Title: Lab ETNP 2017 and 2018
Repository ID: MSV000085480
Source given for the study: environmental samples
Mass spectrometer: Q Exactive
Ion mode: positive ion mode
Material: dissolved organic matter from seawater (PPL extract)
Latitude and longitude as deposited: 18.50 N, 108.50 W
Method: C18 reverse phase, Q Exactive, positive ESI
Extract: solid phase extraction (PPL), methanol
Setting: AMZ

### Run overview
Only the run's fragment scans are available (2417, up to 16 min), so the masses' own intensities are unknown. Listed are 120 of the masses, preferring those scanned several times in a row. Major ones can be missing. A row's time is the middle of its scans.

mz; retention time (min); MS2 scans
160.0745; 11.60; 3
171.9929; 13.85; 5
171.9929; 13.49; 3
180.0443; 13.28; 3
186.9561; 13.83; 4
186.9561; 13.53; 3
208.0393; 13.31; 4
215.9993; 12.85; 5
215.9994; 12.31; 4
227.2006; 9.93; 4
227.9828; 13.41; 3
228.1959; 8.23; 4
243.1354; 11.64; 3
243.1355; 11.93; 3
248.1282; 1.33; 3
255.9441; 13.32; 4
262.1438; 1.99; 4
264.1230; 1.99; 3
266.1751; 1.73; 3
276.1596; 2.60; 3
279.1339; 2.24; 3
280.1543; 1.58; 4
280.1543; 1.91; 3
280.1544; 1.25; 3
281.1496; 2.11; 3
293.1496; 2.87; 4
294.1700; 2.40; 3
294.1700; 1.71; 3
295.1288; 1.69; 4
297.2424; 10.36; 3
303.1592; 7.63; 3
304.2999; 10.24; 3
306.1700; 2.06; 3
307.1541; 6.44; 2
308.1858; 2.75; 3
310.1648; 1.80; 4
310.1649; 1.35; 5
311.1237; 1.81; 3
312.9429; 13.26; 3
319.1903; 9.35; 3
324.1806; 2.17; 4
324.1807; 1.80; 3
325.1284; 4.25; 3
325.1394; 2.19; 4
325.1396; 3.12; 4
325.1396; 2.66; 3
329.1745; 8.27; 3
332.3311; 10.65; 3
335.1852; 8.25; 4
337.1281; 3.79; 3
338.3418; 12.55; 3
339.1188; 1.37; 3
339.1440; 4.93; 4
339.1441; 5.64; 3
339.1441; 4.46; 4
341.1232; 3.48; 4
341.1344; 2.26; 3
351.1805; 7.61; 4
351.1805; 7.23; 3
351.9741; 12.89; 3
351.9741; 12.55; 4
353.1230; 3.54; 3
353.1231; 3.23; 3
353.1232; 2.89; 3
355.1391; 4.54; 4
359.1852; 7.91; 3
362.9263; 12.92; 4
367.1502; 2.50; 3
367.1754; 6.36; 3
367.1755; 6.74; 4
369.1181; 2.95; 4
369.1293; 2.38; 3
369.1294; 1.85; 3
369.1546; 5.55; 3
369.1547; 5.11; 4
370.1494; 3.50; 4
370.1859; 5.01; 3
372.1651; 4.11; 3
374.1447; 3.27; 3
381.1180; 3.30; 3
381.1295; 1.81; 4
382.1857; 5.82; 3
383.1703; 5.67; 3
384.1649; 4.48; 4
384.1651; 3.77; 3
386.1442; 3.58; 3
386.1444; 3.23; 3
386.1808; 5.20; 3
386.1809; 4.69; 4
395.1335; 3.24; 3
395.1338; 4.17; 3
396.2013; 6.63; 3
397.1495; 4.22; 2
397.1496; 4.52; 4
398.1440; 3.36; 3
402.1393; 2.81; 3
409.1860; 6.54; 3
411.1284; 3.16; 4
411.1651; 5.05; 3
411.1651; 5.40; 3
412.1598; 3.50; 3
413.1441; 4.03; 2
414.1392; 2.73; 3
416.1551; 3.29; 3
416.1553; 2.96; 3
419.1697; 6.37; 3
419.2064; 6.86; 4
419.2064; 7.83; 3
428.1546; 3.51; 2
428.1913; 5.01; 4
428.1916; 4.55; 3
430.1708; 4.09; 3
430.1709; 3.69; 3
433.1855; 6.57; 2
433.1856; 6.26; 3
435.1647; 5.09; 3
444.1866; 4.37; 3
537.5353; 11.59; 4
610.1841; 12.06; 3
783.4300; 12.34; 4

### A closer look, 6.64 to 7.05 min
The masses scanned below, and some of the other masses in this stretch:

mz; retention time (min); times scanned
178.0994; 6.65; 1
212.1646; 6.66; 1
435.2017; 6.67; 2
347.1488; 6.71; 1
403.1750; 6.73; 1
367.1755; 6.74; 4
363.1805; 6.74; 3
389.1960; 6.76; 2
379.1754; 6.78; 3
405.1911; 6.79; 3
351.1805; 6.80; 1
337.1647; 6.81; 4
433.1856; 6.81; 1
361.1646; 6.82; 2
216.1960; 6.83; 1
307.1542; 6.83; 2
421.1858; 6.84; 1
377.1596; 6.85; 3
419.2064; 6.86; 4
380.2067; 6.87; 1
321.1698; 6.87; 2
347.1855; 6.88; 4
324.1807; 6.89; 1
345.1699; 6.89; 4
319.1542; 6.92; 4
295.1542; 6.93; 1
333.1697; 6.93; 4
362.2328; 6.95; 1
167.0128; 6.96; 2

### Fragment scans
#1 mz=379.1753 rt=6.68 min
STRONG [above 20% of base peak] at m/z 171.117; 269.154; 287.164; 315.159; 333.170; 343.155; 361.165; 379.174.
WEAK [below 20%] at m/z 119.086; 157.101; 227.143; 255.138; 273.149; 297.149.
Ion formula C20H27O7+; adduct and structure open.
Peak formulas, by exact mass:
- 119.086 C9H11+
- 157.101 C12H13+
- 171.117 C13H15+
- 227.143 C16H19O+
- 255.138 C17H19O2+
- 269.154 C18H21O2+
- 273.149 C17H21O3+
- 287.164 C18H23O3+ (loss of C2H4O4)
- 297.149 C19H21O3+
- 315.159 C19H23O4+ (loss of CH2O2 + H2O)
- 333.170 C19H25O5+ (loss of CH2O2)
- 343.155 C20H23O5+ (loss of 2 H2O)
- 361.165 C20H25O6+ (loss of H2O)
- 379.174 C20H27O7+ (precursor)

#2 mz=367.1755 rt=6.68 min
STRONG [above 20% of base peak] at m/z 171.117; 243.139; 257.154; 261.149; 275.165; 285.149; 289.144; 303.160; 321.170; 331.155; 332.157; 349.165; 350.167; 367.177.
Likely formula C19H26O7 ([M+H]+, ion C19H27O7+).
Peak formulas, by exact mass:
- 171.117 C13H15+
- 243.139 C16H19O2+
- 257.154 C17H21O2+
- 261.149 C16H21O3+
- 275.165 C17H23O3+ (loss of C2H4O4)
- 285.149 C18H21O3+
- 289.144 C17H21O4+ (loss of C2H6O3)
- 303.160 C18H23O4+ (loss of CH2O2 + H2O)
- 321.170 C18H25O5+ (loss of CH2O2)
- 331.155 C19H23O5+ (loss of 2 H2O)
- 349.165 C19H25O6+ (loss of H2O)
- 367.177 C19H27O7+ (precursor)

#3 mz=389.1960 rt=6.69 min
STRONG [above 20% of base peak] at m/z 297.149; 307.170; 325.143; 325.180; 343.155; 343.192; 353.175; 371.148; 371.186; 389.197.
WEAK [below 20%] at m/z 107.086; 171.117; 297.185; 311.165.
Ion formula C22H29O6+; adduct and structure open.
Peak formulas, by exact mass:
- 107.086 C8H11+
- 171.117 C13H15+
- 297.149 C19H21O3+ (loss of C3H8O3)
- 297.185 C20H25O2+ (loss of C2H4O4)
- 307.170 C21H23O2+
- 311.165 C20H23O3+ (loss of C2H6O3)
- 325.143 C20H21O4+
- 325.180 C21H25O3+ (loss of CH2O2 + H2O)
- 343.155 C20H23O5+ (loss of C2H6O)
- 343.192 C21H27O4+ (loss of CH2O2)
- 353.175 C22H25O4+ (loss of 2 H2O)
- 371.186 C22H27O5+ (loss of H2O)
- 389.197 C22H29O6+ (precursor)

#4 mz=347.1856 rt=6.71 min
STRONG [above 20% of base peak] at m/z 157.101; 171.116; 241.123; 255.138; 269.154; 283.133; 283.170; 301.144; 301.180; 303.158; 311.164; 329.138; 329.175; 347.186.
Ion formula C20H27O5+; adduct and structure open.
Peak formulas, by exact mass:
- 157.101 C12H13+
- 171.116 C13H15+
- 241.123 C16H17O2+
- 255.138 C17H19O2+ (loss of C3H8O3)
- 269.154 C18H21O2+ (loss of C2H6O3)
- 283.133 C18H19O3+
- 283.170 C19H23O2+ (loss of CH2O2 + H2O)
- 301.144 C18H21O4+ (loss of C2H6O)
- 301.180 C19H25O3+ (loss of CH2O2)
- 311.164 C20H23O3+ (loss of 2 H2O)
- 329.175 C20H25O4+ (loss of H2O)
- 347.186 C20H27O5+ (precursor)

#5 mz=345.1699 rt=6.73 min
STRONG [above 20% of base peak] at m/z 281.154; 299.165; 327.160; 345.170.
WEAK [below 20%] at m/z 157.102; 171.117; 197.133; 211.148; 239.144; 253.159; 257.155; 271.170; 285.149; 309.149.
Ion formula C20H25O5+; adduct and structure open.
Peak formulas, by exact mass:
- 157.102 C12H13+
- 171.117 C13H15+
- 197.133 C15H17+
- 211.148 C16H19+
- 239.144 C17H19O+
- 253.159 C18H21O+ (loss of C2H4O4)
- 257.155 C17H21O2+ (loss of C3H4O3)
- 271.170 C18H23O2+ (loss of C2H2O3)
- 281.154 C19H21O2+ (loss of CH2O2 + H2O)
- 285.149 C18H21O3+ (loss of C2H4O2)
- 299.165 C19H23O3+ (loss of CH2O2)
- 309.149 C20H21O3+ (loss of 2 H2O)
- 327.160 C20H23O4+ (loss of H2O)
- 345.170 C20H25O5+ (precursor)

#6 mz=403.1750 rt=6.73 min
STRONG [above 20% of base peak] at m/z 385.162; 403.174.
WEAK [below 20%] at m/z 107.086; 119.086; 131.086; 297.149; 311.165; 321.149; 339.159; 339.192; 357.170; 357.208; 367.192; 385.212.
Best ion formula, uncertain: C22H27O7+. This scan alone may not settle the call.
Peak formulas, by exact mass:
- 107.086 C8H11+
- 119.086 C9H11+
- 131.086 C10H11+
- 297.149 C19H21O3+
- 311.165 C20H23O3+ (loss of C2H4O4)
- 321.149 C21H21O3+
- 339.159 C21H23O4+ (loss of CH2O2 + H2O)
- 357.170 C21H25O5+ (loss of CH2O2)
- 403.174 C22H27O7+ (precursor)

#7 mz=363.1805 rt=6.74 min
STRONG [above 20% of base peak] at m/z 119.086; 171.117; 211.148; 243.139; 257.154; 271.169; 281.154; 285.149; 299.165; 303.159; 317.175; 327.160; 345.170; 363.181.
Likely formula C20H26O6 ([M+H]+, ion C20H27O6+).
Peak formulas, by exact mass:
- 119.086 C9H11+
- 171.117 C13H15+
- 211.148 C16H19+
- 243.139 C16H19O2+
- 257.154 C17H21O2+
- 271.169 C18H23O2+ (loss of C2H4O4)
- 281.154 C19H21O2+
- 285.149 C18H21O3+ (loss of C2H6O3)
- 299.165 C19H23O3+ (loss of CH2O2 + H2O)
- 303.159 C18H23O4+ (loss of C2H4O2)
- 317.175 C19H25O4+ (loss of CH2O2)
- 327.160 C20H23O4+ (loss of 2 H2O)
- 345.170 C20H25O5+ (loss of H2O)
- 363.181 C20H27O6+ (precursor)

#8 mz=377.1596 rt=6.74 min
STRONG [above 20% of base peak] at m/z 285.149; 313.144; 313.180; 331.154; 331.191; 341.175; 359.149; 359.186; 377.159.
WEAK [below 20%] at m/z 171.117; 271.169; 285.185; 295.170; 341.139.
Ion formula C20H25O7+; adduct and structure open.
Peak formulas, by exact mass:
- 171.117 C13H15+
- 271.169 C18H23O2+
- 285.149 C18H21O3+ (loss of C2H4O4)
- 313.144 C19H21O4+ (loss of CH2O2 + H2O)
- 331.154 C19H23O5+ (loss of CH2O2)
- 341.139 C20H21O5+ (loss of 2 H2O)
- 359.149 C20H23O6+ (loss of H2O)
- 377.159 C20H25O7+ (precursor)

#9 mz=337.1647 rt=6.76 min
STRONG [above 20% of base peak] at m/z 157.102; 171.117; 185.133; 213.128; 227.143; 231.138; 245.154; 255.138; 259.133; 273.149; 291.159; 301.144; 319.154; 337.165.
Likely formula C18H24O6 ([M+H]+, ion C18H25O6+).
Peak formulas, by exact mass:
- 157.102 C12H13+
- 171.117 C13H15+
- 185.133 C14H17+
- 213.128 C15H17O+
- 227.143 C16H19O+
- 231.138 C15H19O2+
- 245.154 C16H21O2+ (loss of C2H4O4)
- 255.138 C17H19O2+
- 259.133 C16H19O3+ (loss of C2H6O3)
- 273.149 C17H21O3+ (loss of CH2O2 + H2O)
- 291.159 C17H23O4+ (loss of CH2O2)
- 301.144 C18H21O4+ (loss of 2 H2O)
- 319.154 C18H23O5+ (loss of H2O)
- 337.165 C18H25O6+ (precursor)

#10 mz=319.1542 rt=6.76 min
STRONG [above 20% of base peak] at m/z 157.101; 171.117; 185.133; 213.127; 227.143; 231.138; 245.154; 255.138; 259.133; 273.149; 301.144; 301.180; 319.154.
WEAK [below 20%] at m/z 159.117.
Ion formula C18H23O5+; adduct and structure open.
Peak formulas, by exact mass:
- 157.101 C12H13+
- 159.117 C12H15+
- 171.117 C13H15+
- 185.133 C14H17+
- 213.127 C15H17O+
- 227.143 C16H19O+ (loss of C2H4O4)
- 231.138 C15H19O2+ (loss of C3H4O3)
- 245.154 C16H21O2+ (loss of C2H2O3)
- 255.138 C17H19O2+ (loss of CH2O2 + H2O)
- 259.133 C16H19O3+ (loss of C2H4O2)
- 273.149 C17H21O3+ (loss of CH2O2)
- 301.144 C18H21O4+ (loss of H2O)
- 319.154 C18H23O5+ (precursor)

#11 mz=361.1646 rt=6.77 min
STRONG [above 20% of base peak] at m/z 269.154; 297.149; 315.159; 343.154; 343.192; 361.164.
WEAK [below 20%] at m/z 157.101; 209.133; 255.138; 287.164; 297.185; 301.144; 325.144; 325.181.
Ion formula C20H25O6+; adduct and structure open.
Peak formulas, by exact mass:
- 157.101 C12H13+
- 209.133 C16H17+
- 255.138 C17H19O2+
- 269.154 C18H21O2+ (loss of C2H4O4)
- 287.164 C18H23O3+ (loss of C2H2O3)
- 297.149 C19H21O3+ (loss of CH2O2 + H2O)
- 301.144 C18H21O4+ (loss of C2H4O2)
- 315.159 C19H23O4+ (loss of CH2O2)
- 325.144 C20H21O4+ (loss of 2 H2O)
- 343.154 C20H23O5+ (loss of H2O)
- 361.164 C20H25O6+ (precursor)

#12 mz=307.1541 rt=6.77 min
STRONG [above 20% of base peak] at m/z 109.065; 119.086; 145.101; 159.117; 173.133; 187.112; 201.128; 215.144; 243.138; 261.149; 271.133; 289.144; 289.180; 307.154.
Ion formula C17H23O5+; adduct and structure open.
Peak formulas, by exact mass:
- 109.065 C7H9O+
- 119.086 C9H11+
- 145.101 C11H13+
- 159.117 C12H15+
- 173.133 C13H17+
- 187.112 C13H15O+
- 201.128 C14H17O+
- 215.144 C15H19O+ (loss of C2H4O4)
- 243.138 C16H19O2+ (loss of CH2O2 + H2O)
- 261.149 C16H21O3+ (loss of CH2O2)
- 271.133 C17H19O3+ (loss of 2 H2O)
- 289.144 C17H21O4+ (loss of H2O)
- 307.154 C17H23O5+ (precursor)

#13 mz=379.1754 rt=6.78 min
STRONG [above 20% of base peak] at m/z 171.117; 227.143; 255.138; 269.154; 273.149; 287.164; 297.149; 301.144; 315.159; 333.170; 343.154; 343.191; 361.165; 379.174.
Ion formula C20H27O7+; adduct and structure open.
Peak formulas, by exact mass:
- 171.117 C13H15+
- 227.143 C16H19O+
- 255.138 C17H19O2+
- 269.154 C18H21O2+
- 273.149 C17H21O3+
- 287.164 C18H23O3+ (loss of C2H4O4)
- 297.149 C19H21O3+
- 301.144 C18H21O4+ (loss of C2H6O3)
- 315.159 C19H23O4+ (loss of CH2O2 + H2O)
- 333.170 C19H25O5+ (loss of CH2O2)
- 343.154 C20H23O5+ (loss of 2 H2O)
- 361.165 C20H25O6+ (loss of H2O)
- 379.174 C20H27O7+ (precursor)

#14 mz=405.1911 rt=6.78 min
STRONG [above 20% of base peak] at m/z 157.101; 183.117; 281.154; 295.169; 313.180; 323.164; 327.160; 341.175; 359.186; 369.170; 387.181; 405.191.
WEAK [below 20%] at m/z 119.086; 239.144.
Likely formula C22H28O7 ([M+H]+, ion C22H29O7+).
Peak formulas, by exact mass:
- 119.086 C9H11+
- 157.101 C12H13+
- 183.117 C14H15+
- 281.154 C19H21O2+
- 295.169 C20H23O2+
- 313.180 C20H25O3+ (loss of C2H4O4)
- 323.164 C21H23O3+
- 327.160 C20H23O4+ (loss of C2H6O3)
- 341.175 C21H25O4+ (loss of CH2O2 + H2O)
- 359.186 C21H27O5+ (loss of CH2O2)
- 369.170 C22H25O5+ (loss of 2 H2O)
- 387.181 C22H27O6+ (loss of H2O)
- 405.191 C22H29O7+ (precursor)

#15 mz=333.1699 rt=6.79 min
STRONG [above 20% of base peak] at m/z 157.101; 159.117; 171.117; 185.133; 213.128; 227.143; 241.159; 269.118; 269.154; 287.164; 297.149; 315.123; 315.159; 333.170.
Ion formula C19H25O5+; adduct and structure open.
Peak formulas, by exact mass:
- 157.101 C12H13+
- 159.117 C12H15+
- 171.117 C13H15+
- 185.133 C14H17+
- 213.128 C15H17O+
- 227.143 C16H19O+
- 241.159 C17H21O+ (loss of C2H4O4)
- 269.118 C17H17O3+
- 269.154 C18H21O2+ (loss of CH2O2 + H2O)
- 287.164 C18H23O3+ (loss of CH2O2)
- 297.149 C19H21O3+ (loss of 2 H2O)
- 315.159 C19H23O4+ (loss of H2O)
- 333.170 C19H25O5+ (precursor)

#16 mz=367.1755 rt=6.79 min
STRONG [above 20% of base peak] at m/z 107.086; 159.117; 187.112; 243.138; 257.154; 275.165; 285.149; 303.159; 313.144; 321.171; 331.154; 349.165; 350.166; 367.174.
Likely formula C19H26O7 ([M+H]+, ion C19H27O7+).
Peak formulas, by exact mass:
- 107.086 C8H11+
- 159.117 C12H15+
- 187.112 C13H15O+
- 243.138 C16H19O2+
- 257.154 C17H21O2+
- 275.165 C17H23O3+ (loss of C2H4O4)
- 285.149 C18H21O3+
- 303.159 C18H23O4+ (loss of CH2O2 + H2O)
- 313.144 C19H21O4+ (loss of 3 H2O)
- 321.171 C18H25O5+ (loss of CH2O2)
- 331.154 C19H23O5+ (loss of 2 H2O)
- 349.165 C19H25O6+ (loss of H2O)
- 367.174 C19H27O7+ (precursor)

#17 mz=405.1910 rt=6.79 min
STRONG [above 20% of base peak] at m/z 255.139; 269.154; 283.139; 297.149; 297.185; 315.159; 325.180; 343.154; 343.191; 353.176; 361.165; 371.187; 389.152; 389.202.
Likely formula C22H28O7 ([M+H]+, ion C22H29O7+).
Peak formulas, by exact mass:
- 255.139 C17H19O2+
- 269.154 C18H21O2+
- 297.149 C19H21O3+
- 297.185 C20H25O2+
- 315.159 C19H23O4+ (loss of C3H6O3)
- 325.180 C21H25O3+ (loss of CH4O4)
- 343.154 C20H23O5+ (loss of C2H6O2)
- 343.191 C21H27O4+ (loss of CH2O3)
- 361.165 C20H25O6+ (loss of C2H4O)

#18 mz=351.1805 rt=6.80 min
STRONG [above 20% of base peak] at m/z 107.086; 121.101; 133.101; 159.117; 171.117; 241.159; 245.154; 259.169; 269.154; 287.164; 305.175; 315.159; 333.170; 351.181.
Likely formula C19H26O6 ([M+H]+, ion C19H27O6+).
Peak formulas, by exact mass:
- 107.086 C8H11+
- 121.101 C9H13+
- 133.101 C10H13+
- 159.117 C12H15+
- 171.117 C13H15+
- 241.159 C17H21O+
- 245.154 C16H21O2+
- 259.169 C17H23O2+ (loss of C2H4O4)
- 269.154 C18H21O2+
- 287.164 C18H23O3+ (loss of CH2O2 + H2O)
- 305.175 C18H25O4+ (loss of CH2O2)
- 315.159 C19H23O4+ (loss of 2 H2O)
- 333.170 C19H25O5+ (loss of H2O)
- 351.181 C19H27O6+ (precursor)

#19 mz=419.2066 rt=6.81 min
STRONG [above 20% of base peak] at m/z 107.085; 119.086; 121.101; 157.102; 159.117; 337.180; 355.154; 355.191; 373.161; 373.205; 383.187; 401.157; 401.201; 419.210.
Ion formula C23H31O7+; adduct and structure open. This scan alone may not settle the call.
Peak formulas, by exact mass:
- 107.085 C8H11+
- 119.086 C9H11+
- 121.101 C9H13+
- 157.102 C12H13+
- 159.117 C12H15+
- 337.180 C22H25O3+
- 355.154 C21H23O5+
- 355.191 C22H27O4+ (loss of CH2O2 + H2O)
- 383.187 C23H27O5+ (loss of 2 H2O)
- 419.210 C23H31O7+ (precursor)

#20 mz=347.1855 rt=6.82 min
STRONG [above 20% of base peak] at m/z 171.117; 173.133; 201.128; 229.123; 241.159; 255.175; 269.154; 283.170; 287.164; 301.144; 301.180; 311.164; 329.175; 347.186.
Ion formula C20H27O5+; adduct and structure open.
Peak formulas, by exact mass:
- 171.117 C13H15+
- 173.133 C13H17+
- 201.128 C14H17O+
- 229.123 C15H17O2+
- 241.159 C17H21O+
- 255.175 C18H23O+ (loss of C2H4O4)
- 269.154 C18H21O2+ (loss of C2H6O3)
- 283.170 C19H23O2+ (loss of CH2O2 + H2O)
- 287.164 C18H23O3+ (loss of C2H4O2)
- 301.144 C18H21O4+ (loss of C2H6O)
- 301.180 C19H25O3+ (loss of CH2O2)
- 311.164 C20H23O3+ (loss of 2 H2O)
- 329.175 C20H25O4+ (loss of H2O)
- 347.186 C20H27O5+ (precursor)

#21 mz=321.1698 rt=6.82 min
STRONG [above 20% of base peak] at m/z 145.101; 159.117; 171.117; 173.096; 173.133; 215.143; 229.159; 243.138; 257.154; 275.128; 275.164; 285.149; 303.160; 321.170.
Ion formula C18H25O5+; adduct and structure open.
Peak formulas, by exact mass:
- 145.101 C11H13+
- 159.117 C12H15+
- 171.117 C13H15+
- 173.096 C12H13O+
- 173.133 C13H17+
- 215.143 C15H19O+
- 229.159 C16H21O+ (loss of C2H4O4)
- 243.138 C16H19O2+ (loss of C2H6O3)
- 257.154 C17H21O2+ (loss of CH2O2 + H2O)
- 275.128 C16H19O4+ (loss of C2H6O)
- 275.164 C17H23O3+ (loss of CH2O2)
- 285.149 C18H21O3+ (loss of 2 H2O)
- 303.160 C18H23O4+ (loss of H2O)
- 321.170 C18H25O5+ (precursor)

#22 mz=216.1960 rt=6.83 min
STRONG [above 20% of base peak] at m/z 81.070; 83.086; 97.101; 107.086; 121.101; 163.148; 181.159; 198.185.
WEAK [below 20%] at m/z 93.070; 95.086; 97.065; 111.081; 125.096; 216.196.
Ion formula C12H26NO2+; adduct and structure open.
Peak formulas, by exact mass:
- 81.070 C6H9+
- 83.086 C6H11+
- 93.070 C7H9+
- 95.086 C7H11+
- 97.065 C6H9O+
- 97.101 C7H13+
- 107.086 C8H11+
- 111.081 C7H11O+
- 121.101 C9H13+
- 163.148 C12H19+ (loss of 2 H2O + NH3)
- 181.159 C12H21O+ (loss of H2O + NH3)
- 198.185 C12H24NO+ (loss of H2O)
- 216.196 C12H26NO2+ (precursor)

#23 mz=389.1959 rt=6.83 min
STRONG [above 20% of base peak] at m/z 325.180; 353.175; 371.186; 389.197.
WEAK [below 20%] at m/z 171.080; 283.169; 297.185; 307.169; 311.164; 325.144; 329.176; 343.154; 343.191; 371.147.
Ion formula C22H29O6+; adduct and structure open.
Peak formulas, by exact mass:
- 171.080 C12H11O+
- 283.169 C19H23O2+
- 297.185 C20H25O2+ (loss of C2H4O4)
- 307.169 C21H23O2+
- 311.164 C20H23O3+ (loss of C2H6O3)
- 325.144 C20H21O4+
- 325.180 C21H25O3+ (loss of CH2O2 + H2O)
- 343.154 C20H23O5+ (loss of C2H6O)
- 343.191 C21H27O4+ (loss of CH2O2)
- 353.175 C22H25O4+ (loss of 2 H2O)
- 371.186 C22H27O5+ (loss of H2O)
- 389.197 C22H29O6+ (precursor)

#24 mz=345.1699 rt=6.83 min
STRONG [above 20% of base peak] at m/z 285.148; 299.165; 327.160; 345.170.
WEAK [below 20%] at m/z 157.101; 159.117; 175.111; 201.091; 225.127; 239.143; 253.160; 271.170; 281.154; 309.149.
Ion formula C20H25O5+; adduct and structure open.
Peak formulas, by exact mass:
- 157.101 C12H13+
- 159.117 C12H15+
- 175.111 C12H15O+
- 201.091 C13H13O2+
- 225.127 C16H17O+
- 239.143 C17H19O+
- 271.170 C18H23O2+ (loss of C2H2O3)
- 281.154 C19H21O2+ (loss of CH2O2 + H2O)
- 285.148 C18H21O3+ (loss of C2H4O2)
- 299.165 C19H23O3+ (loss of CH2O2)
- 309.149 C20H21O3+ (loss of 2 H2O)
- 327.160 C20H23O4+ (loss of H2O)
- 345.170 C20H25O5+ (precursor)

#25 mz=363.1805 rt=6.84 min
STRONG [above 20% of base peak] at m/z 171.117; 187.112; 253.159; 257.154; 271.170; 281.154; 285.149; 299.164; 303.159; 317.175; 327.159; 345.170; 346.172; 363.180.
Ion formula C20H27O6+; adduct and structure open.
Peak formulas, by exact mass:
- 171.117 C13H15+
- 187.112 C13H15O+
- 253.159 C18H21O+
- 257.154 C17H21O2+
- 271.170 C18H23O2+ (loss of C2H4O4)
- 281.154 C19H21O2+
- 285.149 C18H21O3+ (loss of C2H6O3)
- 299.164 C19H23O3+ (loss of CH2O2 + H2O)
- 303.159 C18H23O4+ (loss of C2H4O2)
- 317.175 C19H25O4+ (loss of CH2O2)
- 327.159 C20H23O4+ (loss of 2 H2O)
- 345.170 C20H25O5+ (loss of H2O)
- 363.180 C20H27O6+ (precursor)

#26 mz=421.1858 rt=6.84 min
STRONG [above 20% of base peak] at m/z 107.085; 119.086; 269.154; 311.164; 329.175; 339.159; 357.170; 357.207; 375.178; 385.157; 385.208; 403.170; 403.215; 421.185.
Likely formula C22H28O8 ([M+H]+, ion C22H29O8+).
Chance of each structure for C22H28O8 [M+H]+:
- CC1CC12C(=O)C1=C(C(=O)C2O)C2(C)CCCC(C)(CC(=O)O)C2C(O)C1OC=O, p=0.10
- something else, p=0.90
Peak formulas, by exact mass:
- 107.085 C8H11+
- 119.086 C9H11+
- 269.154 C18H21O2+
- 311.164 C20H23O3+
- 329.175 C20H25O4+ (loss of C2H4O4)
- 339.159 C21H23O4+
- 357.170 C21H25O5+ (loss of CH2O2 + H2O)
- 421.185 C22H29O8+ (precursor)

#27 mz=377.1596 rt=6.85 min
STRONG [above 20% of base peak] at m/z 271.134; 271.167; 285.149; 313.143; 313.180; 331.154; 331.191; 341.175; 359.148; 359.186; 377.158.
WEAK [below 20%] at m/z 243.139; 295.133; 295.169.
Ion formula C20H25O7+; adduct and structure open.
Peak formulas, by exact mass:
- 243.139 C16H19O2+
- 285.149 C18H21O3+ (loss of C2H4O4)
- 295.133 C19H19O3+
- 313.143 C19H21O4+ (loss of CH2O2 + H2O)
- 331.154 C19H23O5+ (loss of CH2O2)
- 359.148 C20H23O6+ (loss of H2O)
- 377.158 C20H25O7+ (precursor)

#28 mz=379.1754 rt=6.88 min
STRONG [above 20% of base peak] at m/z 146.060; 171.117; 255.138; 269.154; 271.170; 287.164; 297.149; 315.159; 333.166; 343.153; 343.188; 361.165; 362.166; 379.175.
Likely formula C20H26O7 ([M+H]+, ion C20H27O7+).
Peak formulas, by exact mass:
- 171.117 C13H15+
- 255.138 C17H19O2+
- 269.154 C18H21O2+
- 271.170 C18H23O2+
- 287.164 C18H23O3+ (loss of C2H4O4)
- 297.149 C19H21O3+
- 315.159 C19H23O4+ (loss of CH2O2 + H2O)
- 343.153 C20H23O5+ (loss of 2 H2O)
- 361.165 C20H25O6+ (loss of H2O)
- 379.175 C20H27O7+ (precursor)

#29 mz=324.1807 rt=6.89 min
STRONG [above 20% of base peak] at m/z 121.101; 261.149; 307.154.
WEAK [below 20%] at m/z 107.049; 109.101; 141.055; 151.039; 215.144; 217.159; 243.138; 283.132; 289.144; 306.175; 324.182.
Ion formula C17H26NO5+; adduct and structure open.
Peak formulas, by exact mass:
- 109.101 C8H13+
- 121.101 C9H13+
- 141.055 C7H9O3+
- 151.039 C8H7O3+
- 215.144 C15H19O+
- 217.159 C15H21O+
- 243.138 C16H19O2+
- 261.149 C16H21O3+ (loss of CH5NO2)
- 289.144 C17H21O4+ (loss of H2O + NH3)
- 307.154 C17H23O5+ (loss of NH3)
- 324.182 C17H26NO5+ (precursor)

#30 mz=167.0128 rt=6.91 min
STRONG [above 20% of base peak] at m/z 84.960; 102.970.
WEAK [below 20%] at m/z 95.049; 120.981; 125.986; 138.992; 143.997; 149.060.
Likely inorganic or metal-containing ion.

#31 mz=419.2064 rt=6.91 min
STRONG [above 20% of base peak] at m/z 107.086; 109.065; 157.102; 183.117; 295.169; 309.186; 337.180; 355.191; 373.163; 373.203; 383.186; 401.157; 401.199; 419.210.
Likely formula C23H30O7 ([M+H]+, ion C23H31O7+).
Peak formulas, by exact mass:
- 107.086 C8H11+
- 109.065 C7H9O+
- 157.102 C12H13+
- 183.117 C14H15+
- 295.169 C20H23O2+
- 309.186 C21H25O2+
- 337.180 C22H25O3+
- 355.191 C22H27O4+ (loss of CH2O2 + H2O)
- 383.186 C23H27O5+ (loss of 2 H2O)
- 419.210 C23H31O7+ (precursor)

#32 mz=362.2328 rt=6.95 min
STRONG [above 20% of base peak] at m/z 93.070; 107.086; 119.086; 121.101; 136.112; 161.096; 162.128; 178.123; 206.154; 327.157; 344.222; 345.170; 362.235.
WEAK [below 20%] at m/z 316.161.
Likely formula C21H31NO4 ([M+H]+, ion C21H32NO4+).
Peak formulas, by exact mass:
- 93.070 C7H9+
- 107.086 C8H11+
- 119.086 C9H11+
- 121.101 C9H13+
- 136.112 C9H14N+
- 161.096 C11H13O+
- 162.128 C11H16N+
- 178.123 C11H16NO+
- 206.154 C13H20NO+
- 344.222 C21H30NO3+ (loss of H2O)
- 362.235 C21H32NO4+ (precursor)

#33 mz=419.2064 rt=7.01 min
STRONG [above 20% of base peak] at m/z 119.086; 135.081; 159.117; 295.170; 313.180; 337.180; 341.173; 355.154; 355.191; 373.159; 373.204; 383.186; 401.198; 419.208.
Likely formula C23H30O7 ([M+H]+, ion C23H31O7+).
Peak formulas, by exact mass:
- 119.086 C9H11+
- 135.081 C9H11O+
- 159.117 C12H15+
- 295.170 C20H23O2+
- 313.180 C20H25O3+
- 337.180 C22H25O3+
- 355.154 C21H23O5+
- 355.191 C22H27O4+ (loss of CH2O2 + H2O)
- 383.186 C23H27O5+ (loss of 2 H2O)
- 419.208 C23H31O7+ (precursor)

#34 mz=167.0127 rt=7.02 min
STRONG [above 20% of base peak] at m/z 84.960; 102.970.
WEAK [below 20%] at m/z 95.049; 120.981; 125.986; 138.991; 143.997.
Likely inorganic or metal-containing ion.

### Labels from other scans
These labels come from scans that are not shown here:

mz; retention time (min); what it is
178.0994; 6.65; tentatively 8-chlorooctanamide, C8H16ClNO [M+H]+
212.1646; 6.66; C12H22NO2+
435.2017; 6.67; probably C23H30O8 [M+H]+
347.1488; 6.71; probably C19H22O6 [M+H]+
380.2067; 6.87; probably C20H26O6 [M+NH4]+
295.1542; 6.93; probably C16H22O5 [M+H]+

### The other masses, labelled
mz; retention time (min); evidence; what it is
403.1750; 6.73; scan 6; tentatively C22H27O7+
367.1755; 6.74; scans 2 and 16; probably C19H26O7 [M+H]+
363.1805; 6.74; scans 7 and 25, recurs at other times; probably C20H26O6 [M+H]+ (perhaps background, or a peak's tail)
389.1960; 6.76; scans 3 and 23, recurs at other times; C22H29O6+ (perhaps background, or a peak's tail)
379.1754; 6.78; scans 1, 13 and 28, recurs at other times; probably C20H26O7 [M+H]+ (perhaps background, or a peak's tail)
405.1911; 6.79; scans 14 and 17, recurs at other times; probably C22H28O7 [M+H]+ (perhaps background, or a peak's tail)
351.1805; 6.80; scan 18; probably C19H26O6 [M+H]+
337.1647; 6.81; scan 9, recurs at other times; probably C18H24O6 [M+H]+ (perhaps background, or a peak's tail)
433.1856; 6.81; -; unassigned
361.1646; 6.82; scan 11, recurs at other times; C20H25O6+ (perhaps background, or a peak's tail)
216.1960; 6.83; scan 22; C12H26NO2+
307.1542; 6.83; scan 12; C17H23O5+
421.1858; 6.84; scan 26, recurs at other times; probably C22H28O8 [M+H]+ (perhaps background, or a peak's tail)
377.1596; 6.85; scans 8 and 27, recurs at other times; C20H25O7+ (perhaps background, or a peak's tail)
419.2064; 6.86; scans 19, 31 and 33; probably C23H30O7 [M+H]+
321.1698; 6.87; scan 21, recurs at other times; C18H25O5+ (perhaps background, or a peak's tail)
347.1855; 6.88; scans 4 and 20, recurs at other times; C20H27O5+ (perhaps background, or a peak's tail)
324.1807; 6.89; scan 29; C17H26NO5+
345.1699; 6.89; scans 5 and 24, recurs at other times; C20H25O5+ (perhaps background, or a peak's tail)
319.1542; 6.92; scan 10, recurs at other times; C18H23O5+ (perhaps background, or a peak's tail)
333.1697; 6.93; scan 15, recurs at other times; C19H25O5+ (perhaps background, or a peak's tail)
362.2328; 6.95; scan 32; probably C21H31NO4 [M+H]+
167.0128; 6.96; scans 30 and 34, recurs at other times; probably an inorganic or metal-containing ion (perhaps background, or a peak's tail)